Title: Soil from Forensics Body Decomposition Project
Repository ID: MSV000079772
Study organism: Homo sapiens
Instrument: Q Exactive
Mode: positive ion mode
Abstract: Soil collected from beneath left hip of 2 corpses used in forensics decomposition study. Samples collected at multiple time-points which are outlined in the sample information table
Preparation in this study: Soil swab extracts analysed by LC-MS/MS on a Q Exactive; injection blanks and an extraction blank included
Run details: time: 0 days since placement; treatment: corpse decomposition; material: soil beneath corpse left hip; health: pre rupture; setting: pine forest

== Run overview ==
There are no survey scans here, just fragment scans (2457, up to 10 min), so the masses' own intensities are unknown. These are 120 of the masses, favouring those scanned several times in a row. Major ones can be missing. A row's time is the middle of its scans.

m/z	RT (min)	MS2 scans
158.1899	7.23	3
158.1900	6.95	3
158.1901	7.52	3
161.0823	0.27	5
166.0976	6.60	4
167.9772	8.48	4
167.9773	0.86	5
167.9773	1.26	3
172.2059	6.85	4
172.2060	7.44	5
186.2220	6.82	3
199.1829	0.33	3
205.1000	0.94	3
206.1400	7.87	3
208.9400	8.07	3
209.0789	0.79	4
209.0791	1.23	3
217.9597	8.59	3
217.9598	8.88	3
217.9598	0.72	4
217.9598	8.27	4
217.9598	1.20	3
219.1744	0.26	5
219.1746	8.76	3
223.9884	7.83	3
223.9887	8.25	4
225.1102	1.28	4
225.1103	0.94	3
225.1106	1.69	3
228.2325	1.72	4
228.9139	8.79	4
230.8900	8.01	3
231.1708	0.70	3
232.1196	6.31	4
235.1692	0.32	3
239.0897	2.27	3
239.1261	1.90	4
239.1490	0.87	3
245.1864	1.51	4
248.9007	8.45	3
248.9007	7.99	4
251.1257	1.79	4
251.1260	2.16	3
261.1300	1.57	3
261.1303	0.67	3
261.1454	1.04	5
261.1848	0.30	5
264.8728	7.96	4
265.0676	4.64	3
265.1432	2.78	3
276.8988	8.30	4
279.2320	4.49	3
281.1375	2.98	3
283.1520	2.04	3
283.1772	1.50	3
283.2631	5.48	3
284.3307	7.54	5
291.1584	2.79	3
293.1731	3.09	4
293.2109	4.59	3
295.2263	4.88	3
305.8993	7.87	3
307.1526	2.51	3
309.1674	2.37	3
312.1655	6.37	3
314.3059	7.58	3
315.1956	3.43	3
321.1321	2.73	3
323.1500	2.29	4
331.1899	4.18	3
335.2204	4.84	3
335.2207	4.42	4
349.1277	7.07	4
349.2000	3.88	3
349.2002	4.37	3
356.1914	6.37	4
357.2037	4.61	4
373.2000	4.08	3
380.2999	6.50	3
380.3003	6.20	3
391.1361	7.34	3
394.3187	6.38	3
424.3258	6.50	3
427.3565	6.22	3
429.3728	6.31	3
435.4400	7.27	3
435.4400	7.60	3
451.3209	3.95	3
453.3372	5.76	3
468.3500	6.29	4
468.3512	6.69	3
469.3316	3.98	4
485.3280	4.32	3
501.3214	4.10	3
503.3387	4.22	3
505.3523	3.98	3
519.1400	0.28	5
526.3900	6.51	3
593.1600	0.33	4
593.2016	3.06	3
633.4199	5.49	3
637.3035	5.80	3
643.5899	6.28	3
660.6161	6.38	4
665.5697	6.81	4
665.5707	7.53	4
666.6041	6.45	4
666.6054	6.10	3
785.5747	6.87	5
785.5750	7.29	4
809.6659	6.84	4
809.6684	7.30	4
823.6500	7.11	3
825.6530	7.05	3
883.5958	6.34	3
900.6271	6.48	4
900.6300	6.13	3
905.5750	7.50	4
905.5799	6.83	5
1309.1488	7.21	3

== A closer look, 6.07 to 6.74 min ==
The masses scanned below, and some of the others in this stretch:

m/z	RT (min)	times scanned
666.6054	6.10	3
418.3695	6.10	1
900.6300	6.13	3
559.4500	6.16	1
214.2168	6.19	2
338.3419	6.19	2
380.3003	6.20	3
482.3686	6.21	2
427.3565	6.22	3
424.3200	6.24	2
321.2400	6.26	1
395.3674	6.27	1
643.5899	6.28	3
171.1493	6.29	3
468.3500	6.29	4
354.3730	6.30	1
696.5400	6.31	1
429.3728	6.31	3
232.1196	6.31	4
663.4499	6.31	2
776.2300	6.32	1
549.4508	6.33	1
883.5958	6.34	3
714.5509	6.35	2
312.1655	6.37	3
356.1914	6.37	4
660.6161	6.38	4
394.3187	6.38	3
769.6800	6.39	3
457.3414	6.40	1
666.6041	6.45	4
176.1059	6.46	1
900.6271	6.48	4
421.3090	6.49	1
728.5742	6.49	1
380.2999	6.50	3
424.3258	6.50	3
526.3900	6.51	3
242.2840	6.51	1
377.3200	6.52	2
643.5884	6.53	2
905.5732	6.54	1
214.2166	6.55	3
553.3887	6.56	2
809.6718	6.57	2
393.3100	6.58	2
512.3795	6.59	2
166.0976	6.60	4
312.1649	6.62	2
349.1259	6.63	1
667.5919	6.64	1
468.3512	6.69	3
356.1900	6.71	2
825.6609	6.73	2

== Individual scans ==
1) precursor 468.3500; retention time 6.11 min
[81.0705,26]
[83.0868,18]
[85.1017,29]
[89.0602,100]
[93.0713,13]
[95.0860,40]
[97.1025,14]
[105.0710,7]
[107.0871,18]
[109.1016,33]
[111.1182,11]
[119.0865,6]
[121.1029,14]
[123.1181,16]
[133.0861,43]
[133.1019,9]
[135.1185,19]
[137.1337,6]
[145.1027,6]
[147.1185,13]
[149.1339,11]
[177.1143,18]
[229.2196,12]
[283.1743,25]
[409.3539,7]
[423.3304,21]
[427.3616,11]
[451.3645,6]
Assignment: C23H50NO8+; most likely C23H46O8 as [M+NH4]+. No structure assigned.
Peak assignments: 423.3304: C22H47O7+ (loss of CH3NO); 283.1743: C12H27O7+ (loss of C11H23NO); 177.1143: C11H15NO+•; 137.1337: C10H17+; 123.1181: C9H15+; 119.0865: C9H11+; 109.1016: C8H13+; 105.0710: C8H9+; 95.0860: C7H11+; 89.0602: C4H9O2+; 85.1017: C6H13+; 83.0868: C6H11+; 81.0705: C6H9+

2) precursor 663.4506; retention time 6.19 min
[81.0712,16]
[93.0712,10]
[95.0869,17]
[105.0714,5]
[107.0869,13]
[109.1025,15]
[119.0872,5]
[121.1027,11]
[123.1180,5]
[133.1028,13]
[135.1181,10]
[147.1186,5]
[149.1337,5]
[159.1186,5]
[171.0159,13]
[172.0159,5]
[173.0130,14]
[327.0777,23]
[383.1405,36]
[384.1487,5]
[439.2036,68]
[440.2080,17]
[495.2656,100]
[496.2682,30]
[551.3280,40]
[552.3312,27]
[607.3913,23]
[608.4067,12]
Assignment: [M+H]+ of C42H63O4P, probably Tris(2,4-di-tert-butylphenyl)phosphate, CC(C)(C)c1ccc(OP(=O)(Oc2ccc(C(C)(C)C)cc2C(C)(C)C)Oc2ccc(C(C)(C)C)cc2C(C)(C)C)c(C(C)(C)C)c1. Likely class: Organic phosphoric acids and derivatives. This scan alone may not settle the call.
Peak assignments: 607.3913: C38H56O4P+ (loss of C4H8); 551.3280: C34H48O4P+ (loss of C8H16); 495.2656: C30H40O4P+ (loss of C12H24); 439.2036: C26H32O4P+; 383.1405: C22H24O4P+; 327.0777: C18H16O4P+; 149.1337: C11H17+; 135.1181: C10H15+; 123.1180: C9H15+; 109.1025: C8H13+
Possible structures for C42H63O4P [M+H]+ (probability): Tris(2,4-di-tert-butylphenyl)phosphate, CC(C)(C)c1ccc(OP(=O)(Oc2ccc(C(C)(C)C)cc2C(C)(C)C)Oc2ccc(C(C)(C)C)cc2C(C)(C)C)c(C(C)(C)C)c1 0.72; not listed 0.28

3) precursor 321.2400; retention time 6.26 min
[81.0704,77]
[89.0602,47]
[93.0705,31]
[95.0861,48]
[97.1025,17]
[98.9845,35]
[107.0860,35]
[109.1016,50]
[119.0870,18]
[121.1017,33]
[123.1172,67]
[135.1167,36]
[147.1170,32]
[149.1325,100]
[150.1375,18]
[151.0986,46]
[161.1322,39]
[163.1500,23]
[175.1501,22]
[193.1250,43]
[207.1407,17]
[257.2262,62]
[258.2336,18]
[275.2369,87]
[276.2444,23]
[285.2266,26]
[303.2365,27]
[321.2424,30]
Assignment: Tentative composition C18H34NaO3+.
Peak assignments: 321.2424: C18H34NaO3+ (precursor); 161.1322: C12H17+; 149.1325: C11H17+; 147.1170: C11H15+; 135.1167: C10H15+; 123.1172: C9H15+ (loss of C9H19NaO3); 109.1016: C8H13+; 107.0860: C8H11+; 95.0861: C7H11+; 93.0705: C7H9+; 81.0704: C6H9+

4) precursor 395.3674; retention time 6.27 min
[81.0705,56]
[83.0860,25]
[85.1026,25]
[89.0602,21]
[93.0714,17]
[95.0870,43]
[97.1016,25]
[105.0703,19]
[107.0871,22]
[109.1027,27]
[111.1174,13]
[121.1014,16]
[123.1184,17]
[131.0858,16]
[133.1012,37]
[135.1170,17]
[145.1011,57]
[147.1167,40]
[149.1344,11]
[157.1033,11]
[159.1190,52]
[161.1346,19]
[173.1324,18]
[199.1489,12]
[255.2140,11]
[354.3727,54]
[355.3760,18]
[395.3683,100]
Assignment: Tentative composition C29H47+. This scan alone may not settle the call.

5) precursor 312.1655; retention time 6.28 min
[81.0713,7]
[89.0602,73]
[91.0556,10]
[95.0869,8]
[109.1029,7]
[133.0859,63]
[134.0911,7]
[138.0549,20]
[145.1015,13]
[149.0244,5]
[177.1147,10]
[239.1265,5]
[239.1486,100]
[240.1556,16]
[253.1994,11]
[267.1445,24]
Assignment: Precursor loses CH3NO to 267.1445. Formula candidates: C12H26NO8+, score 0.62. Under C12H26NO8+: peaks explained: 267.1445 C11H23O7+, 239.1486 C10H23O6+, 149.0244 C8H5O3+, 145.1015 C11H13+, 89.0602 C4H9O2+.

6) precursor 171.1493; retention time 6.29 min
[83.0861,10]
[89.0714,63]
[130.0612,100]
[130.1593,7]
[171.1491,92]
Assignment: C9H19N2O+; most likely C9H18N2O as [M+H]+. No structure assigned.

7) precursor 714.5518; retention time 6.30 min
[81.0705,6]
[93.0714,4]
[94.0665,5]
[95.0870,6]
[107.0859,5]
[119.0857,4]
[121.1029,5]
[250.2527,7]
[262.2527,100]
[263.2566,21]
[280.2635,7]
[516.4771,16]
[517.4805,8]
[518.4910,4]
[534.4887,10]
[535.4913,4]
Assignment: A weak lead: HexCer 34:2;O3, C40H75NO9, [M+H]+.
Peak assignments: 534.4887: C34H64NO3+ (loss of C6H12O6); 518.4910: C34H64NO2+ (loss of C6H12O7); 516.4771: C34H62NO2+ (loss of C6H14O7); 280.2635: C18H34NO+; 262.2527: C18H32N+; 250.2527: C17H32N+; 119.0857: C9H11+; 107.0859: C8H11+; 81.0705: C6H9+

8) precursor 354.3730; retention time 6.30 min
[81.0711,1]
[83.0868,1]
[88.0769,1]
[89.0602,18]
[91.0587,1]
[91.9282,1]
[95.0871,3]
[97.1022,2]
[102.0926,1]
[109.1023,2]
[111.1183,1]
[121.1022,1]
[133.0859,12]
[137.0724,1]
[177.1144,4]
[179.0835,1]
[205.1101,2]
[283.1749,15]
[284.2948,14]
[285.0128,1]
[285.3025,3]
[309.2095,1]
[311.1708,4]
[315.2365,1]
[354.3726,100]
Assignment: The ion is C23H48NO+.

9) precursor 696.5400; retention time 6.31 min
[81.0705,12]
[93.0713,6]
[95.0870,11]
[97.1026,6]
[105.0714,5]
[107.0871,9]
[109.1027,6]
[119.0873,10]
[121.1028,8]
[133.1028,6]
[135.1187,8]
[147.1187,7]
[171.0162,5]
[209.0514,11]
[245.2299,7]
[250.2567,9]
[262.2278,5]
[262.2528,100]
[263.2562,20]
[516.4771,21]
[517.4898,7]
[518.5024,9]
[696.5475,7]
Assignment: Appears at about the same time as scan 7, and the two masses fit one molecule, C40H75NO9, as [M+H]+ there and [M+H-H2O]+ here. That would make the ion C40H74NO8+.
Peak assignments: 696.5475: C40H74NO8+ (precursor); 516.4771: C34H62NO2+ (loss of C6H12O6); 262.2528: C18H32N+; 81.0705: C6H9+

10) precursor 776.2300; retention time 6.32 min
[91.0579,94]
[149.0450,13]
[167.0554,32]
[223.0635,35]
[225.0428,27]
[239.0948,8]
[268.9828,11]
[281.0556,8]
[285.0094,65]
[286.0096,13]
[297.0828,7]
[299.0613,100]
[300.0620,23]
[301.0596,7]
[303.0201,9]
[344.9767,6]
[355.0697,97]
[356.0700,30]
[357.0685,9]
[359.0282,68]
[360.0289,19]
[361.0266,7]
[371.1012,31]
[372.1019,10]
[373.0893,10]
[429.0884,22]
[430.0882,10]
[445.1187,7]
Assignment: Likely siloxane background ion.

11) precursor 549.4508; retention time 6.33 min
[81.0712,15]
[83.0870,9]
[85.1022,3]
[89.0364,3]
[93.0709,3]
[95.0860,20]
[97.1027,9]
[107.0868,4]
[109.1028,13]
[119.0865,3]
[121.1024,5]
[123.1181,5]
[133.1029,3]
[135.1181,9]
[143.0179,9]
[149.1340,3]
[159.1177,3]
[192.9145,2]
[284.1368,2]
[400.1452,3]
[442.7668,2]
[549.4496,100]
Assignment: Tentative composition C34H61O5+. Another ion of the same compound would help confirm this.

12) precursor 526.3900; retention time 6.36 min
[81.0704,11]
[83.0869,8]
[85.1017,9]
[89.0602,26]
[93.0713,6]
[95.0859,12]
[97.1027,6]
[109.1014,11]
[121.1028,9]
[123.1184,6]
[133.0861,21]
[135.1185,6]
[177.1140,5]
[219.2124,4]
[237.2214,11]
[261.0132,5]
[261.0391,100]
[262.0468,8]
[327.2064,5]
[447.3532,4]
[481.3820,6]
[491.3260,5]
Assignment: Fragments with one fitting formula: 109.1014 C8H13+, 95.0859 C7H11+, 89.0602 C4H9O2+, 85.1017 C6H13+, 81.0704 C6H9+.

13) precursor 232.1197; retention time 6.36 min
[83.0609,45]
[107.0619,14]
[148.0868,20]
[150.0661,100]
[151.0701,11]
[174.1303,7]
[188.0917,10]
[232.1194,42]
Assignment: C11H14N5O+; most likely C11H13N5O as [M+H]+. No structure assigned. This scan alone may not settle the call.
Peak assignments: 232.1194: C11H14N5O+ (precursor); 188.0917: C9H10N5+ (loss of C2H4O); 150.0661: C7H8N3O+ (loss of C4H6N2); 148.0868: C8H10N3+ (loss of C3H4N2O); 83.0609: C4H7N2+ (loss of C7H7N3O)

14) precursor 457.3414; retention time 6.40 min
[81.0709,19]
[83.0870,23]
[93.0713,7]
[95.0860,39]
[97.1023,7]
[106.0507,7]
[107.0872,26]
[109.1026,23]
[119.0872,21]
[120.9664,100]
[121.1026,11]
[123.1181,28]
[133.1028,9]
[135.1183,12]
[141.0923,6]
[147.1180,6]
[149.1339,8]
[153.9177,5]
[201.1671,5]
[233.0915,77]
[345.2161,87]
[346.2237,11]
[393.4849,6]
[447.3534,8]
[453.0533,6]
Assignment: Fragments with one fitting formula: 147.1180 C11H15+, 141.0923 C8H13O2+, 123.1181 C9H15+, 106.0507 C3H8NO3+, 97.1023 C7H13+, 95.0860 C7H11+, 81.0709 C6H9+.

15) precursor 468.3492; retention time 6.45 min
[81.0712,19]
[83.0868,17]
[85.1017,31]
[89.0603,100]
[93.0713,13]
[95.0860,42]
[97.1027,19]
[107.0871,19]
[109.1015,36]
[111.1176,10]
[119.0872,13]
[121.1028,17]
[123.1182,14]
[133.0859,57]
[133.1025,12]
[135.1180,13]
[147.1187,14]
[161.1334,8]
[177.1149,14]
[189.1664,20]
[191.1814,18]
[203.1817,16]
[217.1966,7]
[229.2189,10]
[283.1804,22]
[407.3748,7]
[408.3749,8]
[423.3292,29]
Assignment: C23H50NO8+; most likely C23H46O8 as [M+NH4]+. No structure assigned.
Peak assignments: 423.3292: C22H47O7+ (loss of CH3NO); 217.1966: C16H25+; 177.1149: C11H15NO+•; 161.1334: C12H17+; 135.1180: C10H15+; 111.1176: C8H15+; 109.1015: C8H13+; 95.0860: C7H11+; 89.0603: C4H9O2+; 85.1017: C6H13+; 81.0712: C6H9+

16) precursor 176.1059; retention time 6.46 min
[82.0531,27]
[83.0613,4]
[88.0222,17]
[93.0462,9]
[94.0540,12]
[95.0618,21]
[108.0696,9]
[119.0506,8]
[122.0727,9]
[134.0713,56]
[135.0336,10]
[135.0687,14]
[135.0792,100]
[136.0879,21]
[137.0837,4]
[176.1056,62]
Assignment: Tentative composition C11H14NO+. This scan alone may not settle the call.

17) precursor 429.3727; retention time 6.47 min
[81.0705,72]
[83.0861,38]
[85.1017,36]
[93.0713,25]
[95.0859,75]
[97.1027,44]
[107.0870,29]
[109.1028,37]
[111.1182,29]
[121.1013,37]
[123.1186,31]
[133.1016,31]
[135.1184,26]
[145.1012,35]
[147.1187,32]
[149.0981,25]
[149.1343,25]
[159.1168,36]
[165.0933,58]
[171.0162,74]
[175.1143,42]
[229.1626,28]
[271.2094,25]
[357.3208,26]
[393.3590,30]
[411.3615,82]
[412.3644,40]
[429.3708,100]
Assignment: The ion is C29H49O2+. This scan alone may not settle the call.

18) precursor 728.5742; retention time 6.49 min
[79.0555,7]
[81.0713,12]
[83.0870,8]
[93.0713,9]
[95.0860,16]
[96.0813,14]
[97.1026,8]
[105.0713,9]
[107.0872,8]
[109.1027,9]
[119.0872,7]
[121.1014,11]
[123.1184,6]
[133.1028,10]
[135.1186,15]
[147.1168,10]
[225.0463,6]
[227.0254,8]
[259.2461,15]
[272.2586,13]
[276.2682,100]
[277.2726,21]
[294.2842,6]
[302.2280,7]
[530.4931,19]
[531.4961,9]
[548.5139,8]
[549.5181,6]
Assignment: Fragments with one fitting formula: 147.1168 C11H15+, 96.0813 C6H10N+, 95.0860 C7H11+.

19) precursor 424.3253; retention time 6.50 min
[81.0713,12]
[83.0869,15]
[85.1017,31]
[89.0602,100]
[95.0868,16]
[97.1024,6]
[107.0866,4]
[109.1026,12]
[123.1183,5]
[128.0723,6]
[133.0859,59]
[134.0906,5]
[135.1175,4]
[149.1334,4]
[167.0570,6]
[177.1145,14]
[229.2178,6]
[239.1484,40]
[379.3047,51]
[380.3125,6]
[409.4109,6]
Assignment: Precursor loses CH3NO to 379.3047. Fragments with one fitting formula: 97.1024 C7H13+, 95.0868 C7H11+, 89.0602 C4H9O2+, 85.1017 C6H13+.

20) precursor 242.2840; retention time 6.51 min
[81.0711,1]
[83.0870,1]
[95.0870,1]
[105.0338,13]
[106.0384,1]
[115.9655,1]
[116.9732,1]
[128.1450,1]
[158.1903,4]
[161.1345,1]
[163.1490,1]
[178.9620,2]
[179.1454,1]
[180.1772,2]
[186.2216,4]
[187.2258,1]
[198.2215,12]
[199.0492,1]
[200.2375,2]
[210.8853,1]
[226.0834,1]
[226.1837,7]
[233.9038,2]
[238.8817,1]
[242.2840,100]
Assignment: The ion is C16H36N+. This scan alone may not settle the call.

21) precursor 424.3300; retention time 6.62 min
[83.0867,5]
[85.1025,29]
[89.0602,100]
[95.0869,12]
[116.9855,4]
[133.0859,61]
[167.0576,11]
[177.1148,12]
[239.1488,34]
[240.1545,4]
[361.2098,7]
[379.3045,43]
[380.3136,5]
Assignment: Tentative composition C21H46NO7+.
Peak assignments: 379.3045: C20H43O6+ (loss of CH3NO); 239.1488: C10H23O6+ (loss of C11H23NO); 177.1148: C11H15NO+•; 89.0602: C4H9O2+; 83.0867: C6H11+
Possible structures for C21H42O7 [M+NH4]+ (probability): CCCCCCCCCCOCCOCCOCCOCCOCCOC=O (in silico) 0.13; not listed 0.87

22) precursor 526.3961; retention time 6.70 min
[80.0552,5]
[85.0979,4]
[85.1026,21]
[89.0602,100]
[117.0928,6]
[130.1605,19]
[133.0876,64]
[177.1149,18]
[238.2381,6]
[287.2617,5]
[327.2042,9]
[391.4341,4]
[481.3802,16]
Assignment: Tentative composition C26H56NO9+. Likely class: Carboxylic acids and derivatives. This scan alone may not settle the call.
Peak assignments: 177.1149: C11H15NO+•; 89.0602: C4H9O2+

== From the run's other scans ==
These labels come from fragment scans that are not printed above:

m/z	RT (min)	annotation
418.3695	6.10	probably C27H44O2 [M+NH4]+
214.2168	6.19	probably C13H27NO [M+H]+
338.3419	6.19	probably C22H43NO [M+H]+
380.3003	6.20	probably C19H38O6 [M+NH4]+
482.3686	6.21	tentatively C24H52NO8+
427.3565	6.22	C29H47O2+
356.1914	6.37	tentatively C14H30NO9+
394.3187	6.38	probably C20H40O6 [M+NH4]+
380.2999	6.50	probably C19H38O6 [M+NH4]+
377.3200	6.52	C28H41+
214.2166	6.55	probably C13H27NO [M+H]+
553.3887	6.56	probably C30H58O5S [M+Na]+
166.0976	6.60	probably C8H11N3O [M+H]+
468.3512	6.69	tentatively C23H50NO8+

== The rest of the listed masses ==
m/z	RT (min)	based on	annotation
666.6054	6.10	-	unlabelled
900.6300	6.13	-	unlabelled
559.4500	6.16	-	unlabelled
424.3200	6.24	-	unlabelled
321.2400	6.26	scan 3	tentatively C18H34NaO3+
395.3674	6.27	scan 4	tentatively C29H47+
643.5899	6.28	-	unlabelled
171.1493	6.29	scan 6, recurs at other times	probably C9H18N2O [M+H]+ (perhaps background, or a peak's tail)
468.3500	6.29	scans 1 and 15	probably C23H46O8 [M+NH4]+
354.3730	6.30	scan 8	probably C23H48NO+
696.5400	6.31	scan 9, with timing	probably [M+H-H2O]+ of the molecule that gives 714.5509 (tentatively HexCer 34:2;O3)
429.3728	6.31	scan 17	probably C29H49O2+
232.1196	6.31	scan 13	probably C11H13N5O [M+H]+
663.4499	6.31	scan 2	likely Tris(2,4-di-tert-butylphenyl)phosphate, C42H63O4P [M+H]+, usually a lab contaminant
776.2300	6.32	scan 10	probably a siloxane background ion
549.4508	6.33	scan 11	tentatively C34H61O5+
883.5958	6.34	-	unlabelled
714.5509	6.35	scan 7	tentatively HexCer 34:2;O3, C40H75NO9 [M+H]+
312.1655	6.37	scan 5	unlabelled
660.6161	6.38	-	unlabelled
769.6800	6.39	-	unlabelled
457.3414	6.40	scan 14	unlabelled
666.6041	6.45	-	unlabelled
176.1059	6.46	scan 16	tentatively C11H14NO+
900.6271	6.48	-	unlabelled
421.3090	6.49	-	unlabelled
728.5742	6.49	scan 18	unlabelled
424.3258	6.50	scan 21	tentatively C21H46NO7+
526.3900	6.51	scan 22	tentatively C26H56NO9+
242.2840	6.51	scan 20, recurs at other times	probably C16H36N+ (perhaps background, or a peak's tail)
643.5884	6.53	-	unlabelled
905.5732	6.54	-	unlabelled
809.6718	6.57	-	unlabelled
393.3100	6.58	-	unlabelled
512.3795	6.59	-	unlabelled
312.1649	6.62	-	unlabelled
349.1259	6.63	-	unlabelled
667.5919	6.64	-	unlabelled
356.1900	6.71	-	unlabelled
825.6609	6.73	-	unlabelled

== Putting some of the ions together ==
- At 6.35 min, 2 masses probably come from one molecule, tentatively HexCer 34:2;O3 (C40H75NO9): 714.5509 [M+H]+ and 696.5400 [M+H-H2O]+.